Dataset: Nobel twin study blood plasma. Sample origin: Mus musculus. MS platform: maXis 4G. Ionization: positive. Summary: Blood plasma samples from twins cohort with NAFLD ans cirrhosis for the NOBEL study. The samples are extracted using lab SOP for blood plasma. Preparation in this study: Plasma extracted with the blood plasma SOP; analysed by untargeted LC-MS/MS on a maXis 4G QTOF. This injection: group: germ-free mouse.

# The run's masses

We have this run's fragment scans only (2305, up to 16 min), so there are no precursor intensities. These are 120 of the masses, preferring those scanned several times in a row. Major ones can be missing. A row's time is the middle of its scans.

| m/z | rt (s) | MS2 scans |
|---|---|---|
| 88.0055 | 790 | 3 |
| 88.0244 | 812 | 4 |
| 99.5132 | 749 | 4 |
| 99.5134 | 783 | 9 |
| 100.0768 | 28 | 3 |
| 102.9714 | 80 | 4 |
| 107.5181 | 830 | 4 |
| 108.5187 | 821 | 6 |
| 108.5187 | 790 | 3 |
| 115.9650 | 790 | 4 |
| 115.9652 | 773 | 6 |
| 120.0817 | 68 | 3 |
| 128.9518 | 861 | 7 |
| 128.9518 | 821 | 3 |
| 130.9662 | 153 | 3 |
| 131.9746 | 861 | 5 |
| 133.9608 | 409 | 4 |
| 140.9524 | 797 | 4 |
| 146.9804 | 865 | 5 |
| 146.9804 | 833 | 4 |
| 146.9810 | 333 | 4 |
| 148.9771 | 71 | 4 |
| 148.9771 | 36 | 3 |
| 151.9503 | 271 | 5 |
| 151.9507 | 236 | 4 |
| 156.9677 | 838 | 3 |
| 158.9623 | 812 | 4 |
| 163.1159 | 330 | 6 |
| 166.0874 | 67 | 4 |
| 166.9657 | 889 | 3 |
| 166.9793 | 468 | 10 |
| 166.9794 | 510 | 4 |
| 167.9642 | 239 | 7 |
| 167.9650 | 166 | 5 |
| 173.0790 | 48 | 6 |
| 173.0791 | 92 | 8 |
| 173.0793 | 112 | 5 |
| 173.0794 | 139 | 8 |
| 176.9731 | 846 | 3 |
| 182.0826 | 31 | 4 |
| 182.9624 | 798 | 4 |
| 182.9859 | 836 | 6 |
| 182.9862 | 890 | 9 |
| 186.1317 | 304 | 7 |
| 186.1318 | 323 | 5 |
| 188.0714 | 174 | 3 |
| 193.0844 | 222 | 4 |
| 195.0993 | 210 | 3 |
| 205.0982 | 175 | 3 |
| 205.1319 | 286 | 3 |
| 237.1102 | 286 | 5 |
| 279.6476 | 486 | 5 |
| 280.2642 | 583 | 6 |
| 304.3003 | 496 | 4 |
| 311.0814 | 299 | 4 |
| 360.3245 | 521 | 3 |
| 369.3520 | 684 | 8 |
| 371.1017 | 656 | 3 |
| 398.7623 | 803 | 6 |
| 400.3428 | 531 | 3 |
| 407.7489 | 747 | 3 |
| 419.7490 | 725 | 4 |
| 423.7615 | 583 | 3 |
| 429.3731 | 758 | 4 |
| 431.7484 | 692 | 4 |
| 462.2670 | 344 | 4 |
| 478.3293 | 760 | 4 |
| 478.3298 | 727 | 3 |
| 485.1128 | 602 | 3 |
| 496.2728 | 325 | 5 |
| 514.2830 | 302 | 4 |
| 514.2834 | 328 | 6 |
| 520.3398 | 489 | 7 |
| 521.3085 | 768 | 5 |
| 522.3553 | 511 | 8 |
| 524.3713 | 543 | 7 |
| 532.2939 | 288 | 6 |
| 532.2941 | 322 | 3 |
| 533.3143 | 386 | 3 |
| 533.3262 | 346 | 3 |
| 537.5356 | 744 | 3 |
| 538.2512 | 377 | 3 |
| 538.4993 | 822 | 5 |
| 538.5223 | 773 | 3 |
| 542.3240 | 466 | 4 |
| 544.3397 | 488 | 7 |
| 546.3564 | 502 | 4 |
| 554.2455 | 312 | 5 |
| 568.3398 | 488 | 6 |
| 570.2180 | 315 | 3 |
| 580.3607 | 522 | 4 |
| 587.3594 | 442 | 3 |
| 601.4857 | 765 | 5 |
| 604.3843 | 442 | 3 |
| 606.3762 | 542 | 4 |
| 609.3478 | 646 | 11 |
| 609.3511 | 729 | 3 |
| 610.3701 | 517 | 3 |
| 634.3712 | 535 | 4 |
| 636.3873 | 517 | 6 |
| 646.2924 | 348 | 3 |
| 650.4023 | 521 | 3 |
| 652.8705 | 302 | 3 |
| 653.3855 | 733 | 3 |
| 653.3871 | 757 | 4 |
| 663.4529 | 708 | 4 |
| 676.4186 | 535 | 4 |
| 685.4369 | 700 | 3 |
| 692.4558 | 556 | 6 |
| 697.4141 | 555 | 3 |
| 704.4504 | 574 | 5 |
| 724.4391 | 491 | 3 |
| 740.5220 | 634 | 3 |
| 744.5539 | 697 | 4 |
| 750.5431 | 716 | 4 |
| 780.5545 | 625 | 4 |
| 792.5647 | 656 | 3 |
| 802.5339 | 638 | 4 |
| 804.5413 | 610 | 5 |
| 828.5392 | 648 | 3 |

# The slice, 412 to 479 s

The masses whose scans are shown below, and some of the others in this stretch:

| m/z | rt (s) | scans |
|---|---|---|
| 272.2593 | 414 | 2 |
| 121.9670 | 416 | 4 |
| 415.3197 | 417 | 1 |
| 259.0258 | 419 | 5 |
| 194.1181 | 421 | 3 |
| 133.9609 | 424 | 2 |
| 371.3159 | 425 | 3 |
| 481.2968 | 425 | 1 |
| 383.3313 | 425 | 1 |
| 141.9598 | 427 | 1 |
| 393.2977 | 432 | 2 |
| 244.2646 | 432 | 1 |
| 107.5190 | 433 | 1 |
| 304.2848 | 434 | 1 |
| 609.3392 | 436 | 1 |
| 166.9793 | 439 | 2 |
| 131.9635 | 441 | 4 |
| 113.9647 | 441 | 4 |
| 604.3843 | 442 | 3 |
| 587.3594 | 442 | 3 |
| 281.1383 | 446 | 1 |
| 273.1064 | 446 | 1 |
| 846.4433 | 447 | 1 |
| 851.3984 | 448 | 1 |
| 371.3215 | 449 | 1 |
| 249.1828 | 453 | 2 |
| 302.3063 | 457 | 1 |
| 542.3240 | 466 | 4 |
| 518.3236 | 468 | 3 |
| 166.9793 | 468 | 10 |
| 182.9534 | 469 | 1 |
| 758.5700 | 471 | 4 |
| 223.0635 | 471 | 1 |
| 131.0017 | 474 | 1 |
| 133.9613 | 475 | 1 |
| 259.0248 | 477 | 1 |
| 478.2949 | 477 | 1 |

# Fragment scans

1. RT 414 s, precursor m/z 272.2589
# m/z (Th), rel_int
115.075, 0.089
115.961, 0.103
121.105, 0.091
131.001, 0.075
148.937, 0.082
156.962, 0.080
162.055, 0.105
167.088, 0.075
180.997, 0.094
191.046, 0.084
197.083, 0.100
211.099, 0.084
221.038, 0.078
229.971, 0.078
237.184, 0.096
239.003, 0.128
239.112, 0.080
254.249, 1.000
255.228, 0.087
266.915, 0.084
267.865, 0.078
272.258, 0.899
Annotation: Composition C16H34NO2+; not identified further.
Peak assignments: 115.075 C6H11O2+ loss of C10H23N | 254.249 C16H32NO+ loss of H2O | 272.258 precursor

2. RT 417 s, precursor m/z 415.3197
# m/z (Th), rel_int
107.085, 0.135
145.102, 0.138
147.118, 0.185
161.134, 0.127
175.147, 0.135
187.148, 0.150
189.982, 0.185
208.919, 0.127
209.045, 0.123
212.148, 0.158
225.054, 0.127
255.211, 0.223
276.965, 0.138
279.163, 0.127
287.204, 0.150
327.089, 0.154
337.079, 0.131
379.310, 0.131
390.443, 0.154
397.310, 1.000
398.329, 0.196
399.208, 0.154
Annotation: Composition C27H43O3+; not identified further. Some main peaks are unassigned, so the spectrum may be mixed.

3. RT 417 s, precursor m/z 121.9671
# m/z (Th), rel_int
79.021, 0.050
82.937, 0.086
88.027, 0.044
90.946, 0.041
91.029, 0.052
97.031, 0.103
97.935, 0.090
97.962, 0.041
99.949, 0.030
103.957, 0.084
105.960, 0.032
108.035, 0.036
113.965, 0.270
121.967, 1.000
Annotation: Reads as inorganic or metal-containing ion.

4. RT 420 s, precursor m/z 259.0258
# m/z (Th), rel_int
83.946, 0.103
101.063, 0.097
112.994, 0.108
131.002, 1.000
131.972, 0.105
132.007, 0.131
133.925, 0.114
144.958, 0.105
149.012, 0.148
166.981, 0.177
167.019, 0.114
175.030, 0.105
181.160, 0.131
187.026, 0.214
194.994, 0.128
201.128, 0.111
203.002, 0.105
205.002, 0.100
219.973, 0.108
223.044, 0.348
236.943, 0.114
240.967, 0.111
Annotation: Likely iron adduct ion: FeC9H15O5+. This scan alone may not settle the call.

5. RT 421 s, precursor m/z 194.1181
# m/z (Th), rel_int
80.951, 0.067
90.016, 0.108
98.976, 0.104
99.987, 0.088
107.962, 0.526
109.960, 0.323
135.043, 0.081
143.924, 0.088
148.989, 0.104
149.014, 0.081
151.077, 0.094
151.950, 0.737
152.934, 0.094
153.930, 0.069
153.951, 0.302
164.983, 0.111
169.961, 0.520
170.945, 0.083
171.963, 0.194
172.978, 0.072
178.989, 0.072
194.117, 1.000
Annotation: Best ion formula, uncertain: C11H16NO2+. This scan alone may not settle the call. Some main peaks are unassigned, so the spectrum may be mixed.

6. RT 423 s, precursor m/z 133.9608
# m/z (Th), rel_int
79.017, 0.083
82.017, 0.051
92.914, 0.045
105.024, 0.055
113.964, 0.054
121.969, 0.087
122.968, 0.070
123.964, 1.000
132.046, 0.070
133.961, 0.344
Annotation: Reads as inorganic or metal-containing ion. This scan alone may not settle the call.

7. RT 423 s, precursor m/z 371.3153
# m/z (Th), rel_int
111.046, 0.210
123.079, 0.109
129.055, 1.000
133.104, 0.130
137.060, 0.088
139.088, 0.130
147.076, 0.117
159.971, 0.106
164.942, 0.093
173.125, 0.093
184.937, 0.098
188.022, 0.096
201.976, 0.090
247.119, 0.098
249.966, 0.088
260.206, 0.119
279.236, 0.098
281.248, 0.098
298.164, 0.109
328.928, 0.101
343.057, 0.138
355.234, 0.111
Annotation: Best ion formula, uncertain: C22H43O4+. Some main peaks are unassigned, so the spectrum may be mixed.

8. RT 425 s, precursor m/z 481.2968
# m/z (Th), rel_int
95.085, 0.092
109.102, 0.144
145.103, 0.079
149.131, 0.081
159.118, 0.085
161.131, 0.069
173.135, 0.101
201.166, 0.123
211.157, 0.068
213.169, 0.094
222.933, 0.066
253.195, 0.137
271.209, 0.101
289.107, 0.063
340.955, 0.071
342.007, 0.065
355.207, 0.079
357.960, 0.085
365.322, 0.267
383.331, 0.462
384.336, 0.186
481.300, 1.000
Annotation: Best ion formula, uncertain: C27H45O5S+. This scan alone may not settle the call.

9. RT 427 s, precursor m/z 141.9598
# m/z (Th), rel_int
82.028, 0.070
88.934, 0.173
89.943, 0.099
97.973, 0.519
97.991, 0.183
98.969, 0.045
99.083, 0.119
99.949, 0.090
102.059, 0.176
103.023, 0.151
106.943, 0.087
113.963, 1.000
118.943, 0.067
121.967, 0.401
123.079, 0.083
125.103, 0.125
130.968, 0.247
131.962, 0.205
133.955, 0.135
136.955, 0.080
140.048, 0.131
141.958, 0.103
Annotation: Reads as inorganic or metal-containing ion.

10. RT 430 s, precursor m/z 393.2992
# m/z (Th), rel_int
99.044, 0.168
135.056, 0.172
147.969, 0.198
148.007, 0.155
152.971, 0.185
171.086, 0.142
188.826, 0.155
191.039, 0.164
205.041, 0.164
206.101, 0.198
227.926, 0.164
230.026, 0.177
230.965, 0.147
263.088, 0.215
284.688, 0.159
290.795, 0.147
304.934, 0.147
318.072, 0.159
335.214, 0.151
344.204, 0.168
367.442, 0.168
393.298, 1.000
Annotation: Best ion formula, uncertain: C22H42NaO4+. This ion alone may not settle the call. Some main peaks are unassigned, so the spectrum may be mixed.

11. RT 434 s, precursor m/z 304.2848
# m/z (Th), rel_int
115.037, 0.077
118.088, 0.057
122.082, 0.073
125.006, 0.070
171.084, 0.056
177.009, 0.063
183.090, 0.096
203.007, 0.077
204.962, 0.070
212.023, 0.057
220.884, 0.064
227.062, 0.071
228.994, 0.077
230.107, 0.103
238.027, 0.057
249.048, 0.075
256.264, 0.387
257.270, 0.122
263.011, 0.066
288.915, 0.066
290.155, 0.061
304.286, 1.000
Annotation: Best ion formula, uncertain: C17H38NO3+.

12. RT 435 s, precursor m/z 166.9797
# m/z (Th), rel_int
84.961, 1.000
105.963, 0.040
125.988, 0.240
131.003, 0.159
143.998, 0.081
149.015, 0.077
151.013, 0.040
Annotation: Likely iron adduct ion: FeC6H7O2+.

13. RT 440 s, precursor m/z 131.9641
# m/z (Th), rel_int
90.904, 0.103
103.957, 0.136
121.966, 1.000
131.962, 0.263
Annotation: Reads as inorganic or metal-containing ion.

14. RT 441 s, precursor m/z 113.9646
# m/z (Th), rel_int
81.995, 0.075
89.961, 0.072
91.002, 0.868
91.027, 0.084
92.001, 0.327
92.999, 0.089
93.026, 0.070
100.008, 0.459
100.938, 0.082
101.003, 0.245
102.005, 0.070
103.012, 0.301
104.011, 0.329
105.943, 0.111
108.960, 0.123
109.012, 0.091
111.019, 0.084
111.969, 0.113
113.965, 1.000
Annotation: Likely iron adduct ion: FeC2H4NO+. This scan alone may not settle the call.

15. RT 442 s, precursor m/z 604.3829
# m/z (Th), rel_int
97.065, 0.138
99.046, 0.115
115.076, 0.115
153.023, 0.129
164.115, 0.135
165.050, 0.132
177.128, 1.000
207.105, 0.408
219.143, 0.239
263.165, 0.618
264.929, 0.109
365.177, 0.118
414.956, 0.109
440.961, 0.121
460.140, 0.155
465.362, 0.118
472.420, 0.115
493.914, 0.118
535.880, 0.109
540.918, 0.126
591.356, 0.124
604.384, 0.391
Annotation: Best ion formula, uncertain: C34H54NO8+.

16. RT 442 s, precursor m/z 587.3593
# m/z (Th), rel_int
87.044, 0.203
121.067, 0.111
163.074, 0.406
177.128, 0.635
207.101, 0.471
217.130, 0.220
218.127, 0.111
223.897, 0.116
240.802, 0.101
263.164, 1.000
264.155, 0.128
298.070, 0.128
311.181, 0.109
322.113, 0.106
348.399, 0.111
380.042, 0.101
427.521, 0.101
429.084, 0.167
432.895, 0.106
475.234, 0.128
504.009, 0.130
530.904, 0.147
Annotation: [M+H]+ of C34H50O8; a weak lead is Cc1cc(CCC(=O)OCCOCCOCCOC(=O)CCc2cc(C)c(O)c(C(C)(C)C)c2)cc(C(C)(C)C)c1O or something close to it.
Peak assignments: 87.044 C4H7O2+ | 177.128 C12H17O+ | 207.101 C12H15O3+ | 263.164 C16H23O3+ | 298.070 C13H14O8+• | 475.234 C26H35O8+ loss of C8H16
Possible structures for C34H50O8 [M+H]+ (probability): Cc1cc(CCC(=O)OCCOCCOCCOC(=O)CCc2cc(C)c(O)c(C(C)(C)C)c2)cc(C(C)(C)C)c1O, p=0.43 | something else, p=0.57

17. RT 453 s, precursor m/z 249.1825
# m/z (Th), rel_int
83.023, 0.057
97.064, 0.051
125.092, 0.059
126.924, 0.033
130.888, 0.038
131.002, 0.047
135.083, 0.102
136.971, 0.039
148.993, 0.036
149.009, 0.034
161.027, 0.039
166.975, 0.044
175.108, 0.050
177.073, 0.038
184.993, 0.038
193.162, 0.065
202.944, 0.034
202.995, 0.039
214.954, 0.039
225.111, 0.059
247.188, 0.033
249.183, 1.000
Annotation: Best ion formula, uncertain: C14H26NaO2+. This ion alone may not settle the call.

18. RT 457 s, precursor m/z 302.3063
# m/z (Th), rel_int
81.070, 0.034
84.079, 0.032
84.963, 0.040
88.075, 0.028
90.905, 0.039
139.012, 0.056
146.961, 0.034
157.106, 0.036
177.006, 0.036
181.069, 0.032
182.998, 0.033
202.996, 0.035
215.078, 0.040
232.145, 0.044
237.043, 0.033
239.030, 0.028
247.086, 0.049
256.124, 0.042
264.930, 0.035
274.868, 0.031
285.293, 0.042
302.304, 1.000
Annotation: Best ion formula, uncertain: C18H40NO2+.

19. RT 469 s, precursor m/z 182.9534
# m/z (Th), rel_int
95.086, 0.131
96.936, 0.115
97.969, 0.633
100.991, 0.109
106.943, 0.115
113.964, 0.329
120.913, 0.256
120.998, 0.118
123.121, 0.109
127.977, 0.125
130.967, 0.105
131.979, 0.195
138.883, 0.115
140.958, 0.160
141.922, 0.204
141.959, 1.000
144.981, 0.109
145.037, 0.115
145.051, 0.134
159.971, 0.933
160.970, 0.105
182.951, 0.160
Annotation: Reads as inorganic or metal-containing ion.

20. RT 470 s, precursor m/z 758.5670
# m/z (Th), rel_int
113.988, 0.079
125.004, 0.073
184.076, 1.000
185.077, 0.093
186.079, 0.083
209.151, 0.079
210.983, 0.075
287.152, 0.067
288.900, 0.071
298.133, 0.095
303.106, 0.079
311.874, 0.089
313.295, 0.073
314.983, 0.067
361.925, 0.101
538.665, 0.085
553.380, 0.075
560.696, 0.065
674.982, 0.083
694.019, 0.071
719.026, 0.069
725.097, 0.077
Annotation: C42H81NO8P+; most likely C42H80NO8P as [M+H]+. No structure assigned.
Peak assignments: 184.076 C12H10NO+

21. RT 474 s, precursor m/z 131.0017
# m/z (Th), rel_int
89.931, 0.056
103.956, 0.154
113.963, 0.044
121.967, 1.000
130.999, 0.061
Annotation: Reads as inorganic or metal-containing ion.

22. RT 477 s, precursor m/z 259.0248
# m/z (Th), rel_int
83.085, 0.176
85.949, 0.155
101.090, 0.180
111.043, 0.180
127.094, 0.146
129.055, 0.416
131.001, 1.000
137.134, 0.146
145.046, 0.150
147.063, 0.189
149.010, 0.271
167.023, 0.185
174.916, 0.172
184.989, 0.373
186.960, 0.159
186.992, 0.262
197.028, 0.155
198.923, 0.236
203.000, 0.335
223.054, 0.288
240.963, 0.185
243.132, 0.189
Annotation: No confident match or formula.

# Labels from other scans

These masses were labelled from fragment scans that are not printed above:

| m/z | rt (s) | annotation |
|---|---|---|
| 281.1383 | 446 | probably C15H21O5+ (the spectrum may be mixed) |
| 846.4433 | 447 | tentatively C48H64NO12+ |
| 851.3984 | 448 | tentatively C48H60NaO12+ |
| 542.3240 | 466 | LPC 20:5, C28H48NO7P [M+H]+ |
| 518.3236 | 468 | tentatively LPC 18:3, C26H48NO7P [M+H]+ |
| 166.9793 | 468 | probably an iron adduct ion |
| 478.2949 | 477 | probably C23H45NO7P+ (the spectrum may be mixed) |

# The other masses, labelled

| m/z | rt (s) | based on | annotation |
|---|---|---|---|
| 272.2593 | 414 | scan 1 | C16H34NO2+ |
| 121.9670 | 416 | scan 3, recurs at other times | probably an inorganic or metal-containing ion (perhaps background, or a peak's tail) |
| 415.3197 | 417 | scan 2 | probably C27H43O3+ (the spectrum may be mixed) |
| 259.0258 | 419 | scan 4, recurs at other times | probably an iron adduct ion (perhaps background, or a peak's tail) |
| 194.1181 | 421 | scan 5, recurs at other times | tentatively C11H16NO2+ (the spectrum may be mixed) (perhaps background, or a peak's tail) |
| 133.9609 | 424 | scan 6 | probably an inorganic or metal-containing ion |
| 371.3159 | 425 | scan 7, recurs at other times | tentatively C22H43O4+ (the spectrum may be mixed) (perhaps background, or a peak's tail) |
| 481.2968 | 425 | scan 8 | tentatively C27H45O5S+ |
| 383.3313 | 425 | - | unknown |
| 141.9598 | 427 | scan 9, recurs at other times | probably an inorganic or metal-containing ion (perhaps background, or a peak's tail) |
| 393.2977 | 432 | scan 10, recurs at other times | tentatively C22H42NaO4+ (the spectrum may be mixed) (perhaps background, or a peak's tail) |
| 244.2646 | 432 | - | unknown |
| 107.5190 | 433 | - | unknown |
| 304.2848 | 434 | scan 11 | tentatively C17H38NO3+ |
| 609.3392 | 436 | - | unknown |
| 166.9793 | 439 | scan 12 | probably an iron adduct ion |
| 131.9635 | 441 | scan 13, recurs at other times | probably an inorganic or metal-containing ion (perhaps background, or a peak's tail) |
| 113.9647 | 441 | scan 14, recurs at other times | probably an iron adduct ion (perhaps background, or a peak's tail) |
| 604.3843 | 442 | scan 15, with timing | probably [M+NH4]+ of the molecule that gives 587.3594 (C34H50O8), usually a lab contaminant |
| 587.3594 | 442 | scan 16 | tentatively Cc1cc(CCC(=O)OCCOCCOCCOC(=O)CCc2cc(C)c(O)c(C(C)(C)C)c2)cc(C(C)(C)C)c1O or an isomer, C34H50O8 [M+H]+, usually a lab contaminant |
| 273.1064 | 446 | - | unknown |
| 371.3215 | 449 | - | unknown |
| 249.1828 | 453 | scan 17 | tentatively C14H26NaO2+ |
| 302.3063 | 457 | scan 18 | tentatively C18H40NO2+ |
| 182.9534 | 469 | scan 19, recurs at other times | probably an inorganic or metal-containing ion (perhaps background, or a peak's tail) |
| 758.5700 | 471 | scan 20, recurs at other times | probably C42H80NO8P [M+H]+ (perhaps background, or a peak's tail) |
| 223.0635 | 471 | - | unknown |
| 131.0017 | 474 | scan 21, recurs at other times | probably an inorganic or metal-containing ion (perhaps background, or a peak's tail) |
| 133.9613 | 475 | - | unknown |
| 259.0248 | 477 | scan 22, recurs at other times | unknown (perhaps background, or a peak's tail) |

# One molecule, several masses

- At 442 s, 2 masses probably come from one molecule, tentatively Cc1cc(CCC(=O)OCCOCCOCCOC(=O)CCc2cc(C)c(O)c(C(C)(C)C)c2)cc(C(C)(C)C)c1O or an isomer (C34H50O8), usually a lab contaminant: 587.3594 [M+H]+ and 604.3843 [M+NH4]+.